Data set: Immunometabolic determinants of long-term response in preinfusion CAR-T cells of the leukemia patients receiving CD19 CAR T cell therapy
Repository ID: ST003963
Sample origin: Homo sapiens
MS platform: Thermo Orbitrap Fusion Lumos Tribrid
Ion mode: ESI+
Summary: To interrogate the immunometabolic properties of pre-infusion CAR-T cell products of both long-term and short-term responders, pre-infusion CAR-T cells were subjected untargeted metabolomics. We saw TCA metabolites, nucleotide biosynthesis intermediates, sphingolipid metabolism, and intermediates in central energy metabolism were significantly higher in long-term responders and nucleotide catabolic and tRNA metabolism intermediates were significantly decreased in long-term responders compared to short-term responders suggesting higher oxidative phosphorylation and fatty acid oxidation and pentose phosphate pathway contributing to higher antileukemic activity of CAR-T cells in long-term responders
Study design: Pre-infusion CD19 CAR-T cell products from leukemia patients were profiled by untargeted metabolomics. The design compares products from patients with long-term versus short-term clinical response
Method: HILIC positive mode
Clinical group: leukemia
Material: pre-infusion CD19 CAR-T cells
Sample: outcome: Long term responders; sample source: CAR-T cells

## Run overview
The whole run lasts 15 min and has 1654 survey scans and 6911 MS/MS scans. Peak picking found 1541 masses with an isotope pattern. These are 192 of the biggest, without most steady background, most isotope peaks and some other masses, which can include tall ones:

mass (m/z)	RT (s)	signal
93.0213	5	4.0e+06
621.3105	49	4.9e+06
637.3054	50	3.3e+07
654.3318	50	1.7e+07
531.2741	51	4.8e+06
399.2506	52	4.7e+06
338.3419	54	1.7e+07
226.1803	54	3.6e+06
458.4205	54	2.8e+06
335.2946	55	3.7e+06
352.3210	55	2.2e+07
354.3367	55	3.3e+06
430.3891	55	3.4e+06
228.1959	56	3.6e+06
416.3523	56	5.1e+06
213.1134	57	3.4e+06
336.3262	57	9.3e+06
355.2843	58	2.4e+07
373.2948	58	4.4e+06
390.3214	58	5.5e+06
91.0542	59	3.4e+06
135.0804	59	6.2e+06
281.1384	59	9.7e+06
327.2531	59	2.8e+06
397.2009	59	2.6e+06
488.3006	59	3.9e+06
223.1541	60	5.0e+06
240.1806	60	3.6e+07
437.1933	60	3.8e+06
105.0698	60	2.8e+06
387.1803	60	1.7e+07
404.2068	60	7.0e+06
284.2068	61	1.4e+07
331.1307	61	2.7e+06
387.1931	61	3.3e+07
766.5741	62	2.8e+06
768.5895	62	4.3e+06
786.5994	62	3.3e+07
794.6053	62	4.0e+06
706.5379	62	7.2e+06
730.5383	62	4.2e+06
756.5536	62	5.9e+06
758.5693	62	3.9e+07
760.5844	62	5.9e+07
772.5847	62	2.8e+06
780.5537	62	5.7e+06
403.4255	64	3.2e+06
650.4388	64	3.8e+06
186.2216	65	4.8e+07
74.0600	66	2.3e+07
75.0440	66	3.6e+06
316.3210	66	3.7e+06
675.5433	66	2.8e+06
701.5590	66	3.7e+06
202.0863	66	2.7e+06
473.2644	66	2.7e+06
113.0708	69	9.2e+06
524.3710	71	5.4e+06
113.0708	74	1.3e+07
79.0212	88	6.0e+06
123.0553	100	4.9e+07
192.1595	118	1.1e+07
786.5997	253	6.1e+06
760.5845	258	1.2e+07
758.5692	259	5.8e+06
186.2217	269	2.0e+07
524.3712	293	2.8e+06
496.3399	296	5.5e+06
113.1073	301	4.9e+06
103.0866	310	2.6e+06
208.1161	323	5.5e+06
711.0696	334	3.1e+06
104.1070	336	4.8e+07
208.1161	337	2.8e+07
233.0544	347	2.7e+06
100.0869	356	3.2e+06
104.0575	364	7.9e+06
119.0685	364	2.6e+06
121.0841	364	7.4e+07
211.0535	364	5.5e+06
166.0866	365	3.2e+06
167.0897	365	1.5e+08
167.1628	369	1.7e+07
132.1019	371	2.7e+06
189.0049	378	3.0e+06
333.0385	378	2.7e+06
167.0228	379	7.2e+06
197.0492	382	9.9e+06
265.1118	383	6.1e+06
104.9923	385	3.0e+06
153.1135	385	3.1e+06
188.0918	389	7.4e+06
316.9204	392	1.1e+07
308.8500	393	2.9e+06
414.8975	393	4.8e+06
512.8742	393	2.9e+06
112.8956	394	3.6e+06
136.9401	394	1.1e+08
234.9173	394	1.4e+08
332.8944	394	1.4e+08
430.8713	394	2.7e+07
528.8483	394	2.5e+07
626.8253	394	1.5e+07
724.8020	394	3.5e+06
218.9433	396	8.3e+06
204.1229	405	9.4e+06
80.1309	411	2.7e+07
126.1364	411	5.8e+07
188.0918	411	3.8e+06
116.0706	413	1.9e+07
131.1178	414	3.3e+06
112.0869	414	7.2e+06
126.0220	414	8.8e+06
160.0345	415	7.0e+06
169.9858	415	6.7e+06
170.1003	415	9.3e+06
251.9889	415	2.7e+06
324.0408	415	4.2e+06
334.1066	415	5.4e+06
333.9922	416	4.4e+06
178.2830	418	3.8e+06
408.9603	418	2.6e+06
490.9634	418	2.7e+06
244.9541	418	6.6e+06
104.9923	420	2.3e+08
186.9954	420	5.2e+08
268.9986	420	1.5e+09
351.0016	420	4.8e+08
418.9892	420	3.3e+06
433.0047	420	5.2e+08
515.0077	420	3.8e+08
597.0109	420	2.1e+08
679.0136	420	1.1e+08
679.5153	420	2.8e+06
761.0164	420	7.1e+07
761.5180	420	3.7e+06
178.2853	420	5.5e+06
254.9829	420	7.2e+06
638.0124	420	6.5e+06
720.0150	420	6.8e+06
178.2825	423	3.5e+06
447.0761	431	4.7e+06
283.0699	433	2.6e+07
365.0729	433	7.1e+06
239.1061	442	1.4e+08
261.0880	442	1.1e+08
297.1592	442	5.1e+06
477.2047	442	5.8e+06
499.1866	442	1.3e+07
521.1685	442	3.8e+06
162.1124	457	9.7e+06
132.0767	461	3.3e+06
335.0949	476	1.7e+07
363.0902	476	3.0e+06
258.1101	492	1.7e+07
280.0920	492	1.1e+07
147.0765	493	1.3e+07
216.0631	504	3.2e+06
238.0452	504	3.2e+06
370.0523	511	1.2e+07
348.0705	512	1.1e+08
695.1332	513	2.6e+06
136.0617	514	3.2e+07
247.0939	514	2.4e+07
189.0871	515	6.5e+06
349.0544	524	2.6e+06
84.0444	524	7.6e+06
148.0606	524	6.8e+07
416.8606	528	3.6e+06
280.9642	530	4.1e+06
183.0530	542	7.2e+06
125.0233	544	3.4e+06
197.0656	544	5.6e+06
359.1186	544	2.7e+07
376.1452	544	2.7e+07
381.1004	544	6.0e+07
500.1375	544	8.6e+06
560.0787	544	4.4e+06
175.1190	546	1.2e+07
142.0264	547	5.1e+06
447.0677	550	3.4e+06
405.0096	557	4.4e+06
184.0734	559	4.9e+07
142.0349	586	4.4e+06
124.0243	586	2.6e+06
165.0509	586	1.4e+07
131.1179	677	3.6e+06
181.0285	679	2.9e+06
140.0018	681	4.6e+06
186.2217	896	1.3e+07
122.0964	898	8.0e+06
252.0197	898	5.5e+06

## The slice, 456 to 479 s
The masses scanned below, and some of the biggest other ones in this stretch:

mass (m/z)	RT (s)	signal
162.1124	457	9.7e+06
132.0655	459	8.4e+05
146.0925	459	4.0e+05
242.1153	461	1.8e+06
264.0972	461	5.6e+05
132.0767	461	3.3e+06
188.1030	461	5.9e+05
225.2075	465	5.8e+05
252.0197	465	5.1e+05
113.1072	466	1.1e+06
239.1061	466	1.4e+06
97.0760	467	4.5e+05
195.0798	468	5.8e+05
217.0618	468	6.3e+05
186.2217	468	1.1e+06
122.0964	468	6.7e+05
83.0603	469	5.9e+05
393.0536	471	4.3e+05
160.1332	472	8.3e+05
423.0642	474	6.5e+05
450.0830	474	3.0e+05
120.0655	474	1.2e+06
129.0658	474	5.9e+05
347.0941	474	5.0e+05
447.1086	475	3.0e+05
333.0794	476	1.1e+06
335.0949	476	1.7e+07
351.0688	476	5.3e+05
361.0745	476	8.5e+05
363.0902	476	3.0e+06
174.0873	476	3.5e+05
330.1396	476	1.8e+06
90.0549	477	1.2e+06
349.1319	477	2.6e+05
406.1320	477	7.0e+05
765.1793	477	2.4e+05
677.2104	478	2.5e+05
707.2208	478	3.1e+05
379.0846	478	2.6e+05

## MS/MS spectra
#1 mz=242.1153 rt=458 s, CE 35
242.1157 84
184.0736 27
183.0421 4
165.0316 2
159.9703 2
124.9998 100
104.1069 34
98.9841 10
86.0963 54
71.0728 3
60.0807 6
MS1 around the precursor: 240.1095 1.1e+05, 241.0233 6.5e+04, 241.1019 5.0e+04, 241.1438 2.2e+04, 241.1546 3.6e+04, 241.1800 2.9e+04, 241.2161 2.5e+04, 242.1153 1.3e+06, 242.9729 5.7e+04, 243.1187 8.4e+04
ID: Composition C8H21NO5P+; not identified further. Estimated probability 0.95.
Candidates, with the chance of each:
0.17 C[N+](C)(C)CCOP(=O)(O)OCCCO as [M+H]+
0.10 CC(O)COP(=O)([O-])OCC[N+](C)(C)C as [M+H]+ (in silico)
0.05 CC(CO)OP(=O)([O-])OCC[N+](C)(C)C as [M+H]+ (in silico)
0.68 something else
Annotated peaks:
60.0807 C3H10N+
86.0963 C5H12N+
98.9841 H4O4P+
104.1069 C5H14NO+
124.9998 C2H6O4P+
183.0421 C5H12O5P+ (loss of C3H9N)
184.0736 C5H15NO4P+ (loss of C3H6O)
242.1157 C8H21NO5P+ precursor

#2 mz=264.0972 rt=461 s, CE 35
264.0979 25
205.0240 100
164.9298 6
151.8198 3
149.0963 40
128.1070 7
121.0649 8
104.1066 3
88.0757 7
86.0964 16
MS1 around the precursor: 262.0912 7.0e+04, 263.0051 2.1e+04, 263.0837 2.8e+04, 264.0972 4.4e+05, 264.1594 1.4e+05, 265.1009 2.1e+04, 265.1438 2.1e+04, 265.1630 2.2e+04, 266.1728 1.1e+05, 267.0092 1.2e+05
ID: Composition C8H20NNaO5P+; not identified further. Another ion of the same compound would help confirm this. Estimated probability 0.93.
Annotated peaks:
86.0964 C5H12N+
88.0757 C4H10NO+
121.0649 C8H9O+
128.1070 C7H14NO+
205.0240 C5H11NaO5P+ (loss of C3H9N)
264.0979 C8H20NNaO5P+ precursor

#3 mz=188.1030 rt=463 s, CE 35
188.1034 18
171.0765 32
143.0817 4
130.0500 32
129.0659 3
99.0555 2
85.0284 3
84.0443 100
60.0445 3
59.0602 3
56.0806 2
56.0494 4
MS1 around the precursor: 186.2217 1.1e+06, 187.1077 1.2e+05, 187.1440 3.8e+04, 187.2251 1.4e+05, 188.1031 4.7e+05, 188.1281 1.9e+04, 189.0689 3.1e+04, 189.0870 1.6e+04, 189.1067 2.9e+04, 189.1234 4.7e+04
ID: C7H14N3O3+; most likely C7H13N3O3 as [M+H]+. No structure assigned. Estimated probability 0.95. Likely class: Carboxylic acids and derivatives.
Candidates for C7H13N3O3 [M+H]+, with the chance of each:
0.13 CC(=N)NC(=O)CCC(N)C(=O)O (in silico)
0.05 CC(=O)NC(CCC(=N)N)C(=O)O (in silico)
0.05 5-amino-2-(1-aminoethylideneamino)-5-oxopentanoic acid, CC(N)=NC(CCC(N)=O)C(=O)O
0.77 something else
Annotated peaks:
84.0443 C4H6NO+
130.0500 C5H8NO3+ (loss of C2H6N2)
171.0765 C7H11N2O3+ (loss of NH3)
188.1034 C7H14N3O3+ precursor

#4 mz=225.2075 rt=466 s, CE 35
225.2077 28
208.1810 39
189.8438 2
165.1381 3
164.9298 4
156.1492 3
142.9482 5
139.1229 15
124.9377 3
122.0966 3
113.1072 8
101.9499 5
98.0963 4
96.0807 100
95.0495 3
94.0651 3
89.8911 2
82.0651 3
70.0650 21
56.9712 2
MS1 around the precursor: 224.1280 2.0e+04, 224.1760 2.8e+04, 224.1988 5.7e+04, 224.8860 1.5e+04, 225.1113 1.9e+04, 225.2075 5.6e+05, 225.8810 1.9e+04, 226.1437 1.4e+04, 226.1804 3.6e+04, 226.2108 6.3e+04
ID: C12H25N4+; most likely C12H24N4 as [M+H]+. No structure assigned. Estimated probability 0.88.
Candidates for C12H24N4 [M+H]+, with the chance of each:
0.18 CC1CC2NC(C)NC3NC(C)CC(N1)C23
0.08 5,12-dimethyl-1,4,8,11-tetrazacyclotetradeca-4,11-diene, CC1=NCCNCCC(C)=NCCNCC1
0.07 CC1CC2NC(C)CC3NC(C)CC(N1)N32
0.67 something else
Annotated peaks:
70.0650 C4H8N+
96.0807 C6H10N+
113.1072 C6H13N2+
139.1229 C8H15N2+ (loss of C4H10N2)
208.1810 C12H22N3+ (loss of NH3)
225.2077 C12H25N4+ precursor

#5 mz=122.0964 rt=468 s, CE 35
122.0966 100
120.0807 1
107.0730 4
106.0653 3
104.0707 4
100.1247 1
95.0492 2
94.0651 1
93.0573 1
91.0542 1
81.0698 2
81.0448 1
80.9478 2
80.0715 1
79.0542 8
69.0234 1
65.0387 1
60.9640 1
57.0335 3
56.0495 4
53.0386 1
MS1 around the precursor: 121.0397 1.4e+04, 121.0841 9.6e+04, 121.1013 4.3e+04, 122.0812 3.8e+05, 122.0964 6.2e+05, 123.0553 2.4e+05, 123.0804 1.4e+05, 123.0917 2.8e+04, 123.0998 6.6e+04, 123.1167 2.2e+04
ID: C8H12N+; most likely C8H11N as [M+H]+. No structure assigned. Estimated probability 0.95. Likely class: Pyridines and derivatives.
Candidates for C8H11N [M+H]+, with the chance of each:
0.40 2,4,6-Trimethylpyridine, Cc1cc(C)nc(C)c1
0.06 2,3,6-trimethylpyridine, Cc1ccc(C)c(C)n1
0.54 something else
Annotated peaks:
53.0386 C4H5+ (loss of C4H7N)
56.0495 C3H6N+ (loss of C5H6)
65.0387 C5H5+ (loss of C3H7N)
79.0542 C6H7+ (loss of C2H5N)
81.0698 C6H9+ (loss of C2H3N)
91.0542 C7H7+ (loss of CH5N)
93.0573 C6H7N+•
94.0651 C6H8N+ (loss of C2H4)
106.0653 C7H8N+ (loss of CH4)
107.0730 C7H9N+•
122.0966 C8H12N+ precursor

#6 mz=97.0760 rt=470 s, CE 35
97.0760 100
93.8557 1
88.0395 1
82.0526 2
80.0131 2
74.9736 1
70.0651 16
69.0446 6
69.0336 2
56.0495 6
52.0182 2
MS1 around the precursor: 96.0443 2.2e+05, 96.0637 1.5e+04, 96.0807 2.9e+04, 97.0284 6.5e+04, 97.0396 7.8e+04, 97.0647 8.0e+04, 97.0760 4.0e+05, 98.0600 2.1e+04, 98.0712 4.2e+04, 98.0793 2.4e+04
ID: Composition C5H9N2+; not identified further. Estimated probability 1.00.
Annotated peaks:
52.0182 C3H2N+ (loss of C2H7N)
56.0495 C3H6N+ (loss of C2H3N)
69.0446 C3H5N2+ (loss of C2H4)
70.0651 C4H8N+ (loss of HCN)
97.0760 C5H9N2+ precursor

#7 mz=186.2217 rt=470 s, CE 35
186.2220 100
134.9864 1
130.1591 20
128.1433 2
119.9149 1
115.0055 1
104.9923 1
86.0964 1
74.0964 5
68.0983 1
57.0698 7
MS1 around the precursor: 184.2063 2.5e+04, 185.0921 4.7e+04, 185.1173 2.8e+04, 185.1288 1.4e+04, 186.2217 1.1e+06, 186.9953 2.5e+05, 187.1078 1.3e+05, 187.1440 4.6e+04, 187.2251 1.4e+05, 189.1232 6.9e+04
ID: Composition C12H28N+; not identified further. Estimated probability 1.00. Likely class: Organonitrogen compounds.
Annotated peaks:
57.0698 C4H9+
74.0964 C4H12N+
128.1433 C8H18N+ (loss of C4H10)
130.1591 C8H20N+ (loss of C4H8)
186.2220 C12H28N+ precursor

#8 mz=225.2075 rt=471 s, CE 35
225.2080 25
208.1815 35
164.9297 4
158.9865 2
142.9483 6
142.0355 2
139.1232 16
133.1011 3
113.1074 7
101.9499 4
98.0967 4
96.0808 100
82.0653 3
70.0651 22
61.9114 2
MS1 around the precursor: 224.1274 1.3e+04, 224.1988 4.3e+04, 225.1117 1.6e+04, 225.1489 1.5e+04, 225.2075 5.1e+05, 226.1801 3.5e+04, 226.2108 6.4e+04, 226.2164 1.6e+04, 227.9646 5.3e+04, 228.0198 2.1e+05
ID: C12H25N4+; most likely C12H24N4 as [M+H]+. No structure assigned. Estimated probability 0.89.
Candidates for C12H24N4 [M+H]+, with the chance of each:
0.18 CC1CC2NC(C)NC3NC(C)CC(N1)C23
0.08 5,12-dimethyl-1,4,8,11-tetrazacyclotetradeca-4,11-diene, CC1=NCCNCCC(C)=NCCNCC1
0.07 CC1CC2NC(C)CC3NC(C)CC(N1)N32
0.67 something else
Annotated peaks:
70.0651 C4H8N+
96.0808 C6H10N+
113.1074 C6H13N2+
139.1232 C8H15N2+ (loss of C4H10N2)
208.1815 C12H22N3+ (loss of NH3)
225.2080 C12H25N4+ precursor

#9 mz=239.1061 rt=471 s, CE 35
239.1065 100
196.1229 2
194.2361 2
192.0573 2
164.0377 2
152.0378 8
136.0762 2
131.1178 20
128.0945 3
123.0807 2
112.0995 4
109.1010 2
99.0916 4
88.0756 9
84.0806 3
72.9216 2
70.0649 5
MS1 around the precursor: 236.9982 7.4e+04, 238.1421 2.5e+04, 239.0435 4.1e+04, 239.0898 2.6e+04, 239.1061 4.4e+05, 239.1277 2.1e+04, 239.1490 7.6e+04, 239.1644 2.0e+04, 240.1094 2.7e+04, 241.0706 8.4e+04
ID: C8H18N2O4S, [M+H]+: 4-(2-Hydroxyethyl)-1-piperazineethanesulfonic acid or an isomer (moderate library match). C1CN(CCS(=O)(=O)O)CCN1CCO.
Annotated peaks:
70.0649 C4H8N+
84.0806 C5H10N+
88.0756 C4H10NO+
99.0916 C5H11N2+
131.1178 C6H15N2O+
152.0378 C4H10NO3S+ (loss of C4H9NO)
164.0377 C5H10NO3S+ (loss of C3H9NO)
239.1065 C8H19N2O4S+ precursor

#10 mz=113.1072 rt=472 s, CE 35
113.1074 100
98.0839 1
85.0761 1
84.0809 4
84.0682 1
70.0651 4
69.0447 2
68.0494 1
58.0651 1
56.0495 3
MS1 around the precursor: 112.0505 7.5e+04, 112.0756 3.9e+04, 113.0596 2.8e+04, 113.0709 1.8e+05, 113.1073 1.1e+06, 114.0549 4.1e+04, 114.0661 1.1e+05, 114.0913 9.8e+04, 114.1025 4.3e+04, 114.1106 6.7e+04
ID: C6H12N2, seen as [M+H]+. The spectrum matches 1,4-Diazabicyclo[2.2.2]octane, C1CN2CCN1CC2 (MSI level 2).
Annotated peaks:
56.0495 C3H6N+ (loss of C3H7N)
58.0651 C3H8N+ (loss of C3H5N)
70.0651 C4H8N+ (loss of C2H5N)
84.0809 C5H10N+ (loss of CH3N)
113.1074 C6H13N2+ precursor

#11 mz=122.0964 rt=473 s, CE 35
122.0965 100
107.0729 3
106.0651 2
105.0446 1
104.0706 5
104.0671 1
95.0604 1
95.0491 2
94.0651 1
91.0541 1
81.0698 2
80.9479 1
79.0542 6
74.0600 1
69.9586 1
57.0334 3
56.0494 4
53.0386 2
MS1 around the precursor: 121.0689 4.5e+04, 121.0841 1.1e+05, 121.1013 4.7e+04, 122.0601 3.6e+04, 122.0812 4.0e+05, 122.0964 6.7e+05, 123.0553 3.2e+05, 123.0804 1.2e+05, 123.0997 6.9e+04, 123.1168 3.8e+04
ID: Composition C8H12N+; not identified further. Estimated probability 0.99.
Annotated peaks:
53.0386 C4H5+ (loss of C4H7N)
56.0494 C3H6N+ (loss of C5H6)
79.0542 C6H7+ (loss of C2H5N)
81.0698 C6H9+ (loss of C2H3N)
91.0541 C7H7+ (loss of CH5N)
94.0651 C6H8N+ (loss of C2H4)
106.0651 C7H8N+ (loss of CH4)
107.0729 C7H9N+•
122.0965 C8H12N+ precursor

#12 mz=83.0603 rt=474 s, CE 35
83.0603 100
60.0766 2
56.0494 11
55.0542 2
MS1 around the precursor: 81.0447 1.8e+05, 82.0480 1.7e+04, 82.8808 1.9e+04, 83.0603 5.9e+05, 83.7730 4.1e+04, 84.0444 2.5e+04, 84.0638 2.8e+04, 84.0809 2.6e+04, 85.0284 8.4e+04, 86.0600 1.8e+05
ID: Composition C4H7N2+; not identified further. Possibly formed in the source. Estimated probability 1.00.
Annotated peaks:
56.0494 C3H6N+ (loss of HCN)
83.0603 C4H7N2+ precursor

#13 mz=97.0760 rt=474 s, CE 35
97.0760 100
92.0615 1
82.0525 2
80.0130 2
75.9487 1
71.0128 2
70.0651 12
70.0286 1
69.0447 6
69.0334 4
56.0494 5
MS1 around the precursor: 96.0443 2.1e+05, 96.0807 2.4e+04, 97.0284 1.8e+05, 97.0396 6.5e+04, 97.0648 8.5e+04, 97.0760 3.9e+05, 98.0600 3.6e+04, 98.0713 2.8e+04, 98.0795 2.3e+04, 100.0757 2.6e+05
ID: Composition C5H9N2+; not identified further. Possibly formed in the source. Estimated probability 1.00.
Annotated peaks:
56.0494 C3H6N+ (loss of C2H3N)
69.0447 C3H5N2+ (loss of C2H4)
70.0651 C4H8N+ (loss of HCN)
97.0760 C5H9N2+ precursor

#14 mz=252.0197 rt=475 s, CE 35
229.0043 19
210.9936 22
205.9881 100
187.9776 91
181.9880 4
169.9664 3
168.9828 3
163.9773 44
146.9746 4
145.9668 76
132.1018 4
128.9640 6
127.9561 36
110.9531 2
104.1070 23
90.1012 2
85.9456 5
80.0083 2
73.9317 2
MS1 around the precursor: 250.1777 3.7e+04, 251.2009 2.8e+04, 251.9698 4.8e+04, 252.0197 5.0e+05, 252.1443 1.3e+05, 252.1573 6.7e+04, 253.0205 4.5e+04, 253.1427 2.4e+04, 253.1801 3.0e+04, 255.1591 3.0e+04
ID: Likely inorganic or metal-containing ion. Estimated probability 0.80.

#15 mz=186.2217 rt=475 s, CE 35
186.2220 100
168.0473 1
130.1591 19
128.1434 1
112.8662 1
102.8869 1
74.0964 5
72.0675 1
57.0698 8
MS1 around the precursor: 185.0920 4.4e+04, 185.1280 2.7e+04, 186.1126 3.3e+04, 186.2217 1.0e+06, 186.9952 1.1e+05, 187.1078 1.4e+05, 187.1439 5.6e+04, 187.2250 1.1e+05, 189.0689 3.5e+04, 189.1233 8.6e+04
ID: Composition C12H28N+; not identified further. Estimated probability 1.00.
Annotated peaks:
57.0698 C4H9+
74.0964 C4H12N+
128.1434 C8H18N+ (loss of C4H10)
130.1591 C8H20N+ (loss of C4H8)
186.2220 C12H28N+ precursor

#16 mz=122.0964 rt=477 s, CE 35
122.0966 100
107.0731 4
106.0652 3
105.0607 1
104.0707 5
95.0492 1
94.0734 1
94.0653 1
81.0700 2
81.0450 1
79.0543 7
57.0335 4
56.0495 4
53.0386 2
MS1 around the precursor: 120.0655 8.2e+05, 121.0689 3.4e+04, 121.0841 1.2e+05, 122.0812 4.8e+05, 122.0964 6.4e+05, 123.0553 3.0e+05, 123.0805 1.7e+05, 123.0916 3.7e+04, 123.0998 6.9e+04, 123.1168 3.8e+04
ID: C8H12N+; most likely C8H11N as [M+H]+. No structure assigned. Estimated probability 0.97. Likely class: Pyridines and derivatives.
Candidates for C8H11N [M+H]+, with the chance of each:
0.40 2,4,6-Trimethylpyridine, Cc1cc(C)nc(C)c1
0.06 2,3,6-trimethylpyridine, Cc1ccc(C)c(C)n1
0.54 something else
Annotated peaks:
53.0386 C4H5+ (loss of C4H7N)
56.0495 C3H6N+ (loss of C5H6)
79.0543 C6H7+ (loss of C2H5N)
81.0700 C6H9+ (loss of C2H3N)
94.0653 C6H8N+ (loss of C2H4)
106.0652 C7H8N+ (loss of CH4)
107.0731 C7H9N+•
122.0966 C8H12N+ precursor

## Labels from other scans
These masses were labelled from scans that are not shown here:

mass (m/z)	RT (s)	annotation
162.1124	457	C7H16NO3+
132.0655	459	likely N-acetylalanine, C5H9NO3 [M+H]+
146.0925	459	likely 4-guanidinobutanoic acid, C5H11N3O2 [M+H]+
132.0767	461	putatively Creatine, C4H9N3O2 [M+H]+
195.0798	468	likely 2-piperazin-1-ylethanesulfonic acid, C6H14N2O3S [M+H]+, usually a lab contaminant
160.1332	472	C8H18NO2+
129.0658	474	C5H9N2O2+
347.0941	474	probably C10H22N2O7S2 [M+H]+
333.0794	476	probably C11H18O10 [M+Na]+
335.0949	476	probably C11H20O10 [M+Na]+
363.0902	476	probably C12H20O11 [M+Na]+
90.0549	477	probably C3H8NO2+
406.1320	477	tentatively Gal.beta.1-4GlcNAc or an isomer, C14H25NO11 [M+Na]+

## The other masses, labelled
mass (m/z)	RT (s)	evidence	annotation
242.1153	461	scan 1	C8H21NO5P+
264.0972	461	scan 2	probably C8H20NNaO5P+
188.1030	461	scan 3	probably C7H13N3O3 [M+H]+
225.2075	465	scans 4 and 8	probably C12H24N4 [M+H]+
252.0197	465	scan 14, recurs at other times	probably an inorganic or metal-containing ion (perhaps background, or a peak's tail)
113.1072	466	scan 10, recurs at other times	putatively 1,4-Diazabicyclo[2.2.2]octane, C6H12N2 [M+H]+, usually a lab contaminant (perhaps background, or a peak's tail)
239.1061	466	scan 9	tentatively 4-(2-Hydroxyethyl)-1-piperazineethanesulfonic acid or an isomer, C8H18N2O4S [M+H]+, usually a lab contaminant
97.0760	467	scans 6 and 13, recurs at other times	C5H9N2+ (perhaps background, or a peak's tail)
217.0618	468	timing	probably [M+Na]+ of the molecule that gives 195.0798 (likely 2-piperazin-1-ylethanesulfonic acid), usually a lab contaminant
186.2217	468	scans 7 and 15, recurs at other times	C12H28N+ (perhaps background, or a peak's tail)
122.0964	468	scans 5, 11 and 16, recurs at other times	probably C8H11N [M+H]+ (perhaps background, or a peak's tail)
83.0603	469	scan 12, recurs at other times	C4H7N2+ (perhaps background, or a peak's tail)
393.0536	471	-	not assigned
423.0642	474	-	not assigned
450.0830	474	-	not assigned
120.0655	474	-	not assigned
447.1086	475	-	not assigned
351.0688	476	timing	probably [M+K]+ of the molecule that gives 335.0949 (C11H20O10)
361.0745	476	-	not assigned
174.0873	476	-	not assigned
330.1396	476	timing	probably [M+NH4]+ of the molecule that gives 335.0949 (C11H20O10)
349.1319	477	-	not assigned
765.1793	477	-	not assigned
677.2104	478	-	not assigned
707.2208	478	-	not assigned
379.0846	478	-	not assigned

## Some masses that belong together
- At 468 s, 2 masses probably come from one molecule, likely 2-piperazin-1-ylethanesulfonic acid (C6H14N2O3S), usually a lab contaminant: 195.0798 [M+H]+ and 217.0618 [M+Na]+.
- At 476 s, 3 masses probably come from one molecule, C11H20O10: 335.0949 [M+Na]+, 330.1396 [M+NH4]+ and 351.0688 [M+K]+.